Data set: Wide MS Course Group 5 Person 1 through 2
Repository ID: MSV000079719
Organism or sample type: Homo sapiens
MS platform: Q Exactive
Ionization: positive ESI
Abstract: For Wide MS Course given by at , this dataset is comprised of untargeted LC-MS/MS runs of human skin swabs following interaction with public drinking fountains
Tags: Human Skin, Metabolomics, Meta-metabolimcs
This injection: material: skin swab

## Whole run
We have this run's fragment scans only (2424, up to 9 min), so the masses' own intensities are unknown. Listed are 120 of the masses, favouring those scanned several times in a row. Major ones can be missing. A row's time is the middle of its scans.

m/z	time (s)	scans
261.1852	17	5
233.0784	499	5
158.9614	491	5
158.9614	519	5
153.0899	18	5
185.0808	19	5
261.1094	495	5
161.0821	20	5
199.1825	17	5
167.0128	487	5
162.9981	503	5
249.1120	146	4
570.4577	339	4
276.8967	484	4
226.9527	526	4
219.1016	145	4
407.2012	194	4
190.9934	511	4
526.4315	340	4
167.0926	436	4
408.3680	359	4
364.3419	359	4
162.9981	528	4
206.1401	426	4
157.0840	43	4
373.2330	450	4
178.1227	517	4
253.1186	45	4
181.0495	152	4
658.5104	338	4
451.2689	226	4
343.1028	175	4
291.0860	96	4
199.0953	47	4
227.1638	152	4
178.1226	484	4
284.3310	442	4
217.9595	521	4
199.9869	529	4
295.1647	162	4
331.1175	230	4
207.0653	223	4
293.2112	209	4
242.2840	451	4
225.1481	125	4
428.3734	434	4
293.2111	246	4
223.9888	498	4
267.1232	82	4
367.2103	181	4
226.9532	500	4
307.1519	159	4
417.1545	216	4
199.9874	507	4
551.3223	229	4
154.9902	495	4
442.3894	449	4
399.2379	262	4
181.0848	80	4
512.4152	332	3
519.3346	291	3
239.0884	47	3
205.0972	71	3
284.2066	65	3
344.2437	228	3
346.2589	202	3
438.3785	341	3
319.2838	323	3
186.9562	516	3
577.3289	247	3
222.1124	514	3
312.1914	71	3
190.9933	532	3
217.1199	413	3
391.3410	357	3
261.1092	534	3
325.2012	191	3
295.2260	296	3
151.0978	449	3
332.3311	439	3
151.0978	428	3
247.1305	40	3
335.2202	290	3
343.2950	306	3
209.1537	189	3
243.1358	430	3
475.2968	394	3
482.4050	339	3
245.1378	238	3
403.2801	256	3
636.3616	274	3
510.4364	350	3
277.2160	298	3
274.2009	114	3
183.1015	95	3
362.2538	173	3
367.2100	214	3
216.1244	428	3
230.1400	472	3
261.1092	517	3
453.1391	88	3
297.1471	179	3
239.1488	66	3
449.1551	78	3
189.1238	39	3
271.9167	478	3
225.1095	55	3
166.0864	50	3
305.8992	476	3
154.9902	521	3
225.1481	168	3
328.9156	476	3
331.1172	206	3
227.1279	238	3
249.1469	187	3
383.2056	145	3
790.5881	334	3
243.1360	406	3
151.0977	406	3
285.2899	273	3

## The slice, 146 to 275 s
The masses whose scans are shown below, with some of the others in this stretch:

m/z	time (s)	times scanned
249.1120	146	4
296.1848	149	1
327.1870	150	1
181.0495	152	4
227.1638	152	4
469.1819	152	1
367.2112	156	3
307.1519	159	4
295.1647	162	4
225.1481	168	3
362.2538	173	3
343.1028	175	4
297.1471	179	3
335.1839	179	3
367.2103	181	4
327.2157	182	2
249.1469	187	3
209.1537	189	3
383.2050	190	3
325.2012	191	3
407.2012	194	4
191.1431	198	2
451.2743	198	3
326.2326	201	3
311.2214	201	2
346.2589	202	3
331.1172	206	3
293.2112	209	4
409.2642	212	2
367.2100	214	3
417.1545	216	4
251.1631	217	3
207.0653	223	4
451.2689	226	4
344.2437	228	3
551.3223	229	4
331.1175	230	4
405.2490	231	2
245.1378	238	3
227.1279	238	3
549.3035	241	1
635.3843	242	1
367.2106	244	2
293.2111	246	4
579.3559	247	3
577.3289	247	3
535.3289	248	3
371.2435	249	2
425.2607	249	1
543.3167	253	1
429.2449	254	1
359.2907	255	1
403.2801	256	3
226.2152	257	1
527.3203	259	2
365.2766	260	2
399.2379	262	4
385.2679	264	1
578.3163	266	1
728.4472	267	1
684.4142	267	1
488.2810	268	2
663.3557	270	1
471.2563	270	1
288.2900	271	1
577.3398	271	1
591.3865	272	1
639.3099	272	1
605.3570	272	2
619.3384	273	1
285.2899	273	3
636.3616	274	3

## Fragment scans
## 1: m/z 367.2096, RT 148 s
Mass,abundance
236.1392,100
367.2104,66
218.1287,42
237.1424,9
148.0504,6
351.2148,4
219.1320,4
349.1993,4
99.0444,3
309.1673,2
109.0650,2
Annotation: Tentatively delta14-9-PhytoF, CCC(O)C=CC(O)C1CC(O)C(CCCCCCCC(=O)O)O1 or a related isomer (C18H32O6, [M+Na]+). This scan alone may not settle the call. (p = 0.52).
Candidates for C18H32O6 [M+Na]+, with the chance of each: delta14-9-PhytoF, CCC(O)C=CC(O)C1CC(O)C(CCCCCCCC(=O)O)O1: 0.12; delta10-13-PhytoF, CCC1OC(C(O)C=CC(O)CCCCCCCC(=O)O)CC1O: 0.05; delta14-10-PhytoF, CCC(O)C=CC1OC(C(O)CCCCCCCC(=O)O)CC1O: 0.05; FA 18:2+4O, CCC(O)C1CC(O)C(C=CC(O)CCCCCCCC(=O)O)O1: 0.05; CCC(O)C1CC(O)C(CC=CCC(O)CCCCCC(=O)O)O1: 0.04; none of these: 0.69

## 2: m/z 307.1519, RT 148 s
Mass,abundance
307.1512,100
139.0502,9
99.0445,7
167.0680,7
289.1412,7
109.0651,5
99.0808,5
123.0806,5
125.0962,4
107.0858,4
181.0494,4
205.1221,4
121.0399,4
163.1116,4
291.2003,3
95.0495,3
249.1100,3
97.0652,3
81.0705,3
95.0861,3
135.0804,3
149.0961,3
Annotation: C15H24NaO5+; most likely C15H24O5 as [M+Na]+. No structure assigned. (p = 0.83).
Assigned peaks: 81.0705: C6H9+; 95.0495: C6H7O+; 95.0861: C7H11+; 97.0652: C6H9O+; 99.0445: C5H7O2+; 99.0808: C6H11O+; 107.0858: C8H11+; 109.0651: C7H9O+; 125.0962: C8H13O+; 135.0804: C9H11O+; 149.0961: C10H13O+; 163.1116: C11H15O+; 167.0680: C7H12NaO3+; 181.0494: C9H9O4+; 205.1221: C13H17O2+; 249.1100: C12H18NaO4+ (loss of C3H6O); 289.1412: C15H22NaO4+ (loss of H2O); 307.1512: precursor

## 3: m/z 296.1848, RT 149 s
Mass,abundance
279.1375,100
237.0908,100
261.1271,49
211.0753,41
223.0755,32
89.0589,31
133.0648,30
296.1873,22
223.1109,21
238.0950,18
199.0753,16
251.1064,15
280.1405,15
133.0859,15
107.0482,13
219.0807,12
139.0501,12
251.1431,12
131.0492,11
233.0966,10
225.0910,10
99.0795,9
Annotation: Tentative composition C16H26NO4+. This scan alone may not settle the call. Some main peaks are unassigned, so the spectrum may be mixed.

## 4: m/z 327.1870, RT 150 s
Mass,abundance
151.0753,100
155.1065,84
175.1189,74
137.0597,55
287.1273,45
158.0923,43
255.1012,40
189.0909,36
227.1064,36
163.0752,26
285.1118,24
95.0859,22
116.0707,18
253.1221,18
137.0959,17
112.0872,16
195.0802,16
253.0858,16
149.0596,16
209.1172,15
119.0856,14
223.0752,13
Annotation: Low-mass fragments fit 119.0856 C9H11+, 116.0707 C5H10NO2+, 95.0859 C7H11+.

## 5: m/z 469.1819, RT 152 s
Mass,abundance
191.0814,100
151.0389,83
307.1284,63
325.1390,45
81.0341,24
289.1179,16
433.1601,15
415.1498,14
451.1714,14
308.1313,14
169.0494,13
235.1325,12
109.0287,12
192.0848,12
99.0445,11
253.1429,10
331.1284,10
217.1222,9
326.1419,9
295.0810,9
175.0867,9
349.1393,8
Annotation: Candidate ion formulas, none certain: C22H33N2O5S2+, score 0.51. If right, neutral C22H32N2O5S2, [M+H]+. If C22H33N2O5S2+: fragment formulas: 451.1714 C22H31N2O4S2+, 433.1601 C22H29N2O3S2+, 415.1498 C22H27N2O2S2+, 349.1393 C18H25N2OS2+, 325.1390 C16H25N2OS2+, 295.0810 C15H19O2S2+, 289.1179 C15H17N2O4+, 253.1429 C14H21O4+, 235.1325 C14H19O3+, 217.1222 C14H17O2+, 191.0814 C10H11N2O2+, 175.0867 C10H11N2O+, 169.0494 C8H9O4+, 151.0389 C8H7O3+, 109.0287 C6H5O2+, 99.0445 C5H7O2+, 81.0341 C5H5O+. Mass differences fit 2 H2O to 433.1601, 3 H2O to 415.1498, C6H10O5 to 307.1284.

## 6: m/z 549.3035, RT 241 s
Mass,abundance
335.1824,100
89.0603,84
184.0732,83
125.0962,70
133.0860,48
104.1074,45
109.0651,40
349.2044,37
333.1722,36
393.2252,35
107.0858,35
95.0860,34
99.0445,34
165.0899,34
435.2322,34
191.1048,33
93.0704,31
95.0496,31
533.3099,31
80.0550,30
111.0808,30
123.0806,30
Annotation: Low-mass fragments fit 133.0860 C6H13O3+, 125.0962 C8H13O+, 111.0808 C7H11O+, 109.0651 C7H9O+, 107.0858 C8H11+, 104.1074 C5H14NO+, 99.0445 C5H7O2+, 95.0860 C7H11+, 95.0496 C6H7O+, 93.0704 C7H9+, 89.0603 C4H9O2+.

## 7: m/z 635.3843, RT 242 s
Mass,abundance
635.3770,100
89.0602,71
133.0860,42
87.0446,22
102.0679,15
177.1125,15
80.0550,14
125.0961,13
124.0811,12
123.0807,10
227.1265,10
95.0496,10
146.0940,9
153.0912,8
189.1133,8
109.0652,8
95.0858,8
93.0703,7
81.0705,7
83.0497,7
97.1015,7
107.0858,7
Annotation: Low-mass fragments fit 133.0860 C6H13O3+, 125.0961 C8H13O+, 109.0652 C7H9O+, 107.0858 C8H11+, 97.1015 C7H13+, 95.0858 C7H11+, 95.0496 C6H7O+, 93.0703 C7H9+, 89.0602 C4H9O2+, 87.0446 C4H7O2+, 83.0497 C5H7O+, 81.0705 C6H9+.

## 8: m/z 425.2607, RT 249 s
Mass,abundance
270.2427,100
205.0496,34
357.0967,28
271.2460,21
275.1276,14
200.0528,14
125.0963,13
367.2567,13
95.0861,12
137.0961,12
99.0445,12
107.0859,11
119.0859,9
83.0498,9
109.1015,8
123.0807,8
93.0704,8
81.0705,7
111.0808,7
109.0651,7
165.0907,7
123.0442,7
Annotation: Low-mass fragments fit 137.0961 C9H13O+, 125.0963 C8H13O+, 123.0442 C7H7O2+, 119.0859 C9H11+, 111.0808 C7H11O+, 109.1015 C8H13+, 109.0651 C7H9O+, 107.0859 C8H11+, 99.0445 C5H7O2+, 95.0861 C7H11+, 93.0704 C7H9+, 83.0498 C5H7O+, 81.0705 C6H9+.

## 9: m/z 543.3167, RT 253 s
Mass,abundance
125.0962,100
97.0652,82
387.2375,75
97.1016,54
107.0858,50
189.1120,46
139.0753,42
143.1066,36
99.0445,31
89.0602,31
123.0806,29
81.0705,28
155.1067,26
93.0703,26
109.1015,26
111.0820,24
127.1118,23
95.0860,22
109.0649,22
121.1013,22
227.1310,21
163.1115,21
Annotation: Candidate ion formulas, none certain: C28H47O10+, score 0.76. If C28H47O10+: assigned product ions: 387.2375 C20H35O7+, 189.1120 C9H17O4+, 163.1115 C11H15O+, 155.1067 C9H15O2+, 143.1066 C8H15O2+, 139.0753 C8H11O2+, 127.1118 C8H15O+, 125.0962 C8H13O+, 121.1013 C9H13+, 109.1015 C8H13+, 109.0649 C7H9O+, 107.0858 C8H11+, 99.0445 C5H7O2+, 97.1016 C7H13+, 97.0652 C6H9O+, 95.0860 C7H11+, 93.0703 C7H9+, 89.0602 C4H9O2+, 81.0705 C6H9+.

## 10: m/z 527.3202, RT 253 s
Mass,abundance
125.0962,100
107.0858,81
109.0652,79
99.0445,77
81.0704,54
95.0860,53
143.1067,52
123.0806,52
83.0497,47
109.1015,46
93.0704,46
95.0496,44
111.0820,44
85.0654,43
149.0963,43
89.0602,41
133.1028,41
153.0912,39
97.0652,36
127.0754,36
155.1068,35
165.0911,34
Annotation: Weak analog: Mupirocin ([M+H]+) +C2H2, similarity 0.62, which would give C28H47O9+. Candidate ion formulas, none certain: C28H47O9+, score 0.68. If C28H47O9+: fragments: 165.0911 C10H13O2+, 155.1068 C9H15O2+, 153.0912 C9H13O2+, 149.0963 C10H13O+, 143.1067 C8H15O2+, 127.0754 C7H11O2+, 125.0962 C8H13O+, 109.1015 C8H13+, 109.0652 C7H9O+, 107.0858 C8H11+, 99.0445 C5H7O2+, 97.0652 C6H9O+, 95.0860 C7H11+, 95.0496 C6H7O+, 93.0704 C7H9+, 89.0602 C4H9O2+, 85.0654 C5H9O+, 83.0497 C5H7O+, 81.0704 C6H9+.

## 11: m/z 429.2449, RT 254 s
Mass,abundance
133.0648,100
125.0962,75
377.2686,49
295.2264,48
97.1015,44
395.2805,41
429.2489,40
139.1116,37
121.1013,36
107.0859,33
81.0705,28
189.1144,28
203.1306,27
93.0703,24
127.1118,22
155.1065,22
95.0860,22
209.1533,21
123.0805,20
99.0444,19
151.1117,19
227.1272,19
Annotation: Low-mass fragments fit 151.1117 C10H15O+, 139.1116 C9H15O+, 127.1118 C8H15O+, 125.0962 C8H13O+, 121.1013 C9H13+, 107.0859 C8H11+, 99.0444 C5H7O2+, 97.1015 C7H13+, 95.0860 C7H11+, 93.0703 C7H9+, 81.0705 C6H9+.

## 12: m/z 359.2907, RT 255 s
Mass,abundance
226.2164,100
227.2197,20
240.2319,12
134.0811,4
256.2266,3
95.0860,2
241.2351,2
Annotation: C19H39N2O4+; most likely C19H38N2O4 as [M+H]+. No structure assigned. (p = 0.73).
Candidates for C19H38N2O4 [M+H]+, with the chance of each: CCCCCCCCCCCC(=O)NCCN(CCO)C(C)C(=O)O: 0.14; CCCCCCCCCCCC(=O)NCCN(CCO)CCC(=O)O: 0.11; none of these: 0.75
Assigned peaks: 226.2164: C14H28NO+; 240.2319: C15H30NO+

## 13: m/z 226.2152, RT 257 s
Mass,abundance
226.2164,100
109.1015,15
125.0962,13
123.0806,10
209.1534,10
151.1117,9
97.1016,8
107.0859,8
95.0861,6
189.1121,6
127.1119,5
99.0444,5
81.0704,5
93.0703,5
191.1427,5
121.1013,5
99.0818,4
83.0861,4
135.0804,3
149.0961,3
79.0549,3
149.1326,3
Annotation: Tentative composition C14H28NO+.

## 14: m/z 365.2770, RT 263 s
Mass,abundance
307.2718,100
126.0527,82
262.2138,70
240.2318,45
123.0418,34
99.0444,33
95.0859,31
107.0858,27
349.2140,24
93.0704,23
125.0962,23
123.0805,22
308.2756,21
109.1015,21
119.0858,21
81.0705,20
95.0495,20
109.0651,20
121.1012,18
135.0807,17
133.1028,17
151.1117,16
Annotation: Low-mass fragments fit 151.1117 C10H15O+, 135.0807 C9H11O+, 125.0962 C8H13O+, 121.1012 C9H13+, 119.0858 C9H11+, 109.1015 C8H13+, 109.0651 C7H9O+, 107.0858 C8H11+, 99.0444 C5H7O2+, 95.0859 C7H11+, 95.0495 C6H7O+, 93.0704 C7H9+, 81.0705 C6H9+.

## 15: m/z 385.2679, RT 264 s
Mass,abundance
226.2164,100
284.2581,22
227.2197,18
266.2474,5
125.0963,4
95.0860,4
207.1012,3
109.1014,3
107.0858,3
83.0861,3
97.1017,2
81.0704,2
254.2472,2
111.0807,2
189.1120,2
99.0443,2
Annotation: Candidate ion formulas, none certain: C20H37N2O5+, score 0.11.

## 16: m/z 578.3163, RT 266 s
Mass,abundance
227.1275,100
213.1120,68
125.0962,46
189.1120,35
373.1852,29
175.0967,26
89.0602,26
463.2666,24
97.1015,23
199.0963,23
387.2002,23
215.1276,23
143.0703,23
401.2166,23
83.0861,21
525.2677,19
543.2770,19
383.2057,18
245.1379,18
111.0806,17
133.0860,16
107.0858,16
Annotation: Tentative composition C27H48NO12+.
Assigned peaks: 83.0861: C6H11+; 89.0602: C4H9O2+; 97.1015: C7H13+; 107.0858: C8H11+; 111.0806: C7H11O+; 125.0962: C8H13O+; 133.0860: C6H13O3+; 143.0703: C7H11O3+; 175.0967: C8H15O4+; 189.1120: C9H17O4+; 199.0963: C10H15O4+; 213.1120: C11H17O4+; 215.1276: C11H19O4+; 227.1275: C12H19O4+; 245.1379: C12H21O5+; 373.1852: C18H29O8+; 383.2057: C20H31O7+; 387.2002: C19H31O8+; 401.2166: C20H33O8+; 525.2677: C27H41O10+ (loss of 2 H2O + NH3)

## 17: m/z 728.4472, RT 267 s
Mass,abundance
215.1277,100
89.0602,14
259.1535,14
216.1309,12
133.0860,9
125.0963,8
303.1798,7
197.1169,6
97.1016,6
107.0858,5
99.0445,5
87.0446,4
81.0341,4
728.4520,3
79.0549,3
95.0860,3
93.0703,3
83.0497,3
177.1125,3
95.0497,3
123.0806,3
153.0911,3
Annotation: Tentative composition C34H66NO15+. (p = 0.76).
Candidates for C34H62O15 [M+NH4]+, with the chance of each: O=C(O)CCCCCCCC(=O)OCCOCCOCCOCCOCCOCCOCCOCCOC(=O)CCCCCCCC(=O)O (in silico): 0.15; none of these: 0.85
Assigned peaks: 89.0602: C4H9O2+; 97.1016: C7H13+; 99.0445: C5H7O2+; 107.0858: C8H11+; 125.0963: C8H13O+; 133.0860: C6H13O3+; 197.1169: C11H17O3+; 215.1277: C11H19O4+; 259.1535: C13H23O5+; 303.1798: C15H27O6+

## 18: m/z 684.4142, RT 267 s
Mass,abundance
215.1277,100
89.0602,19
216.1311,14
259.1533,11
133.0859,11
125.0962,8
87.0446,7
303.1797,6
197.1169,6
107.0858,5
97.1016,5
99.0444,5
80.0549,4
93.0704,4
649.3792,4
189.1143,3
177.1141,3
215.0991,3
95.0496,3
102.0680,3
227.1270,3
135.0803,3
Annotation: Low-mass fragments fit 133.0859 C6H13O3+, 125.0962 C8H13O+, 107.0858 C8H11+, 97.1016 C7H13+, 89.0602 C4H9O2+, 87.0446 C4H7O2+.

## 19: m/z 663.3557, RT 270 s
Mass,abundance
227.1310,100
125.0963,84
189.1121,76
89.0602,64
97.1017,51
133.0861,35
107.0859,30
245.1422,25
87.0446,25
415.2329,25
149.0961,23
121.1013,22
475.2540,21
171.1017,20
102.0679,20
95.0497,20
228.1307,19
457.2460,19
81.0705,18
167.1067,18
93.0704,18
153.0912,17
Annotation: C32H55O14+; most likely C32H54O14 as [M+H]+. No structure assigned. (p = 0.87).
Assigned peaks: 81.0705: C6H9+; 87.0446: C4H7O2+; 89.0602: C4H9O2+; 93.0704: C7H9+; 95.0497: C6H7O+; 97.1017: C7H13+; 107.0859: C8H11+; 121.1013: C9H13+; 125.0963: C8H13O+; 133.0861: C6H13O3+; 149.0961: C10H13O+; 153.0912: C9H13O2+; 167.1067: C10H15O2+; 171.1017: C9H15O3+; 189.1121: C9H17O4+; 415.2329: C21H35O8+; 475.2540: C23H39O10+

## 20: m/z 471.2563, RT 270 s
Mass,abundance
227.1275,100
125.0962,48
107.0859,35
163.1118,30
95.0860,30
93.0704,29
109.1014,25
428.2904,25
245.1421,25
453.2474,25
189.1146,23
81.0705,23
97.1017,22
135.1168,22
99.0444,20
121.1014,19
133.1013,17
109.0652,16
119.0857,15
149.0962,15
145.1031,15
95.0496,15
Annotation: C24H39O9+; most likely C24H38O9 as [M+H]+. No structure assigned. (p = 0.81).
Assigned peaks: 81.0705: C6H9+; 93.0704: C7H9+; 95.0496: C6H7O+; 95.0860: C7H11+; 97.1017: C7H13+; 99.0444: C5H7O2+; 107.0859: C8H11+; 109.0652: C7H9O+; 109.1014: C8H13+; 119.0857: C9H11+; 121.1014: C9H13+; 125.0962: C8H13O+; 133.1013: C10H13+; 135.1168: C10H15+; 149.0962: C10H13O+; 163.1118: C11H15O+; 227.1275: C12H19O4+; 453.2474: C24H37O8+ (loss of H2O)

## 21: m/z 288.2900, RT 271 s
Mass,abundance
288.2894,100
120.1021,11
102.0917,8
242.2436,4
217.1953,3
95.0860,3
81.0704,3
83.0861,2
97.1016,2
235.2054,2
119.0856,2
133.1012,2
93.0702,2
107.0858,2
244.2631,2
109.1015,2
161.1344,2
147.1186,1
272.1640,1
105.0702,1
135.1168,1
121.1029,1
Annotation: Tentative composition C17H38NO2+. This scan alone may not settle the call. (p = 0.88).
Candidates, with the chance of each: dodecyl-bis(2-hydroxyethyl)-methylazanium, CCCCCCCCCCCC[N+](C)(CCO)CCO as [M]+: 0.31; Methyl hexadecanoate, CCCCCCCCCCCCCCCC(=O)OC as [M+NH4]+: 0.04; none of these: 0.65
Assigned peaks: 81.0704: C6H9+; 83.0861: C6H11+; 93.0702: C7H9+; 95.0860: C7H11+; 97.1016: C7H13+; 102.0917: C5H12NO+; 107.0858: C8H11+; 109.1015: C8H13+; 120.1021: C5H14NO2+; 135.1168: C10H15+; 244.2631: C15H34NO+ (loss of C2H4O); 288.2894: precursor

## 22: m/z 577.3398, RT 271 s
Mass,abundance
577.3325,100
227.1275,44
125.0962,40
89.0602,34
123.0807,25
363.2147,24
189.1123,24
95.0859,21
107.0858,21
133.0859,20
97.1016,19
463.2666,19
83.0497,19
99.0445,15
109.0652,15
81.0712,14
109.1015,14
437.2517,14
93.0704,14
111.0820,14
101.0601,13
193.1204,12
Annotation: Low-mass fragments fit 133.0859 C6H13O3+, 125.0962 C8H13O+, 109.1015 C8H13+, 109.0652 C7H9O+, 107.0858 C8H11+, 101.0601 C5H9O2+, 99.0445 C5H7O2+, 97.1016 C7H13+, 95.0859 C7H11+, 93.0704 C7H9+, 89.0602 C4H9O2+, 83.0497 C5H7O+.

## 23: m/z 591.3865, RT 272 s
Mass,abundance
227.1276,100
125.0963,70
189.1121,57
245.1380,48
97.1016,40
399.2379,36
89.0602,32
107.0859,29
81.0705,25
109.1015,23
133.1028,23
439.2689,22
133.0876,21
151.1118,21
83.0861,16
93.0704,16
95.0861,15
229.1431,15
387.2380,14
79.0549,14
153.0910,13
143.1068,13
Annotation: Tentative composition C32H56NaO8+. The call may need more than this one scan. (p = 0.53).
Assigned peaks: 79.0549: C6H7+; 81.0705: C6H9+; 83.0861: C6H11+; 93.0704: C7H9+; 95.0861: C7H11+; 97.1016: C7H13+; 107.0859: C8H11+; 109.1015: C8H13+; 125.0963: C8H13O+; 143.1068: C8H15O2+; 151.1118: C10H15O+; 153.0910: C9H13O2+; 189.1121: C9H17O4+; 227.1276: C12H19O4+; 229.1431: C12H21O4+; 245.1380: C12H21O5+; 387.2380: C20H35O7+; 399.2379: C21H35O7+

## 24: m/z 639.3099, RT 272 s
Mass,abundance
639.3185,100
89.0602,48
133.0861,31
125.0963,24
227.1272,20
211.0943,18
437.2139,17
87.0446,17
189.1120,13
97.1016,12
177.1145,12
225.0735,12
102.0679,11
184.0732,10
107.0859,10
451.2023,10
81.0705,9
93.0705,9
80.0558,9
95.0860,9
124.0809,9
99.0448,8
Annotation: Low-mass fragments fit 133.0861 C6H13O3+, 125.0963 C8H13O+, 107.0859 C8H11+, 99.0448 C5H7O2+, 97.1016 C7H13+, 95.0860 C7H11+, 93.0705 C7H9+, 89.0602 C4H9O2+, 87.0446 C4H7O2+, 81.0705 C6H9+.

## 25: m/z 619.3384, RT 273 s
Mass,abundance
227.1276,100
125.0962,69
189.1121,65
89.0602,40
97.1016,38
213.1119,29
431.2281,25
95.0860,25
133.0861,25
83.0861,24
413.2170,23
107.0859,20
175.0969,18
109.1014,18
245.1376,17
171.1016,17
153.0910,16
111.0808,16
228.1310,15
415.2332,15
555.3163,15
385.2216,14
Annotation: Low-mass fragments fit 171.1016 C9H15O3+, 133.0861 C6H13O3+, 125.0962 C8H13O+, 111.0808 C7H11O+, 109.1014 C8H13+, 107.0859 C8H11+, 97.1016 C7H13+, 95.0860 C7H11+, 89.0602 C4H9O2+, 83.0861 C6H11+.

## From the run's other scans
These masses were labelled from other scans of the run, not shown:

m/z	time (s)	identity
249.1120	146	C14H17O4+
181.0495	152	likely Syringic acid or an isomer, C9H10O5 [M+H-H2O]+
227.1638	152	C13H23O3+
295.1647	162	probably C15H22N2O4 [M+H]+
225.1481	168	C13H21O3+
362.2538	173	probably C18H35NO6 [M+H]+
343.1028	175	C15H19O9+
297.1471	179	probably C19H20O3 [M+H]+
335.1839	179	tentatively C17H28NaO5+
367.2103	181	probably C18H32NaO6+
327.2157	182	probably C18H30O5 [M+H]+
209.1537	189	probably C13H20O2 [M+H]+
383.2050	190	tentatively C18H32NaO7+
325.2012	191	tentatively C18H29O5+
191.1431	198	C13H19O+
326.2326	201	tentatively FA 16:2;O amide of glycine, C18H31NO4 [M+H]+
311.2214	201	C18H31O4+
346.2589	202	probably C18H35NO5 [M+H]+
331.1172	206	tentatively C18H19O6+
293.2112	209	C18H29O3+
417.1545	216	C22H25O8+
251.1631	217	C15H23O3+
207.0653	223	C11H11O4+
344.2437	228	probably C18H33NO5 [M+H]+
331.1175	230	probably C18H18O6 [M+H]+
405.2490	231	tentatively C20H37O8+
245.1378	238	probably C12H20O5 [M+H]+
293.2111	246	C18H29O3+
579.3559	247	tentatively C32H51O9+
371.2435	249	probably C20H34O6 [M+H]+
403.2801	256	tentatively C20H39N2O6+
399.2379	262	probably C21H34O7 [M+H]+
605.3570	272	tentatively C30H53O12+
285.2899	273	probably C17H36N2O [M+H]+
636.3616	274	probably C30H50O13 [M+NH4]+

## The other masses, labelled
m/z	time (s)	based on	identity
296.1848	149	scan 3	tentatively C16H26NO4+ (the spectrum may be mixed)
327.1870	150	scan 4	not assigned
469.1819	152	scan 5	not assigned
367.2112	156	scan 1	tentatively delta14-9-PhytoF or an isomer, C18H32O6 [M+Na]+
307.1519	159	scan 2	probably C15H24O5 [M+Na]+
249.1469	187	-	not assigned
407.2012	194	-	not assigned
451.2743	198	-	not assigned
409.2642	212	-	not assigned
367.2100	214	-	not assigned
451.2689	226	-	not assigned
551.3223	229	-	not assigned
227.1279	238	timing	probably [M+H-H2O]+ of the molecule that gives 245.1378 (C12H20O5)
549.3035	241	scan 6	not assigned
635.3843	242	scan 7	not assigned
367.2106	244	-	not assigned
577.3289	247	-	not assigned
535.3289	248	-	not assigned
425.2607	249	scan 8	not assigned
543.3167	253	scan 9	not assigned
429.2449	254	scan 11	not assigned
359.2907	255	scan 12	probably C19H38N2O4 [M+H]+
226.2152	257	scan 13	tentatively C14H28NO+
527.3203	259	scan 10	not assigned
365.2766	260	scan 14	not assigned
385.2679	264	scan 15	not assigned
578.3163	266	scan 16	tentatively C27H48NO12+
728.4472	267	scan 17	tentatively C34H66NO15+
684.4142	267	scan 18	not assigned
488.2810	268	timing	probably [M+NH4]+ of the molecule that gives 471.2563 (C24H38O9)
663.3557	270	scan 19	probably C32H54O14 [M+H]+
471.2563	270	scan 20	probably C24H38O9 [M+H]+
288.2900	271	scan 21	tentatively C17H38NO2+
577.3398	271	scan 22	not assigned
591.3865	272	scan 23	tentatively C32H56NaO8+
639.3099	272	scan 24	not assigned
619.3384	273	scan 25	not assigned

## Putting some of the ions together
- At 238 s, 2 masses probably come from one molecule, C12H20O5: 245.1378 [M+H]+ and 227.1279 [M+H-H2O]+.
- At 270 s, 2 masses probably come from one molecule, C24H38O9: 471.2563 [M+H]+ and 488.2810 [M+NH4]+.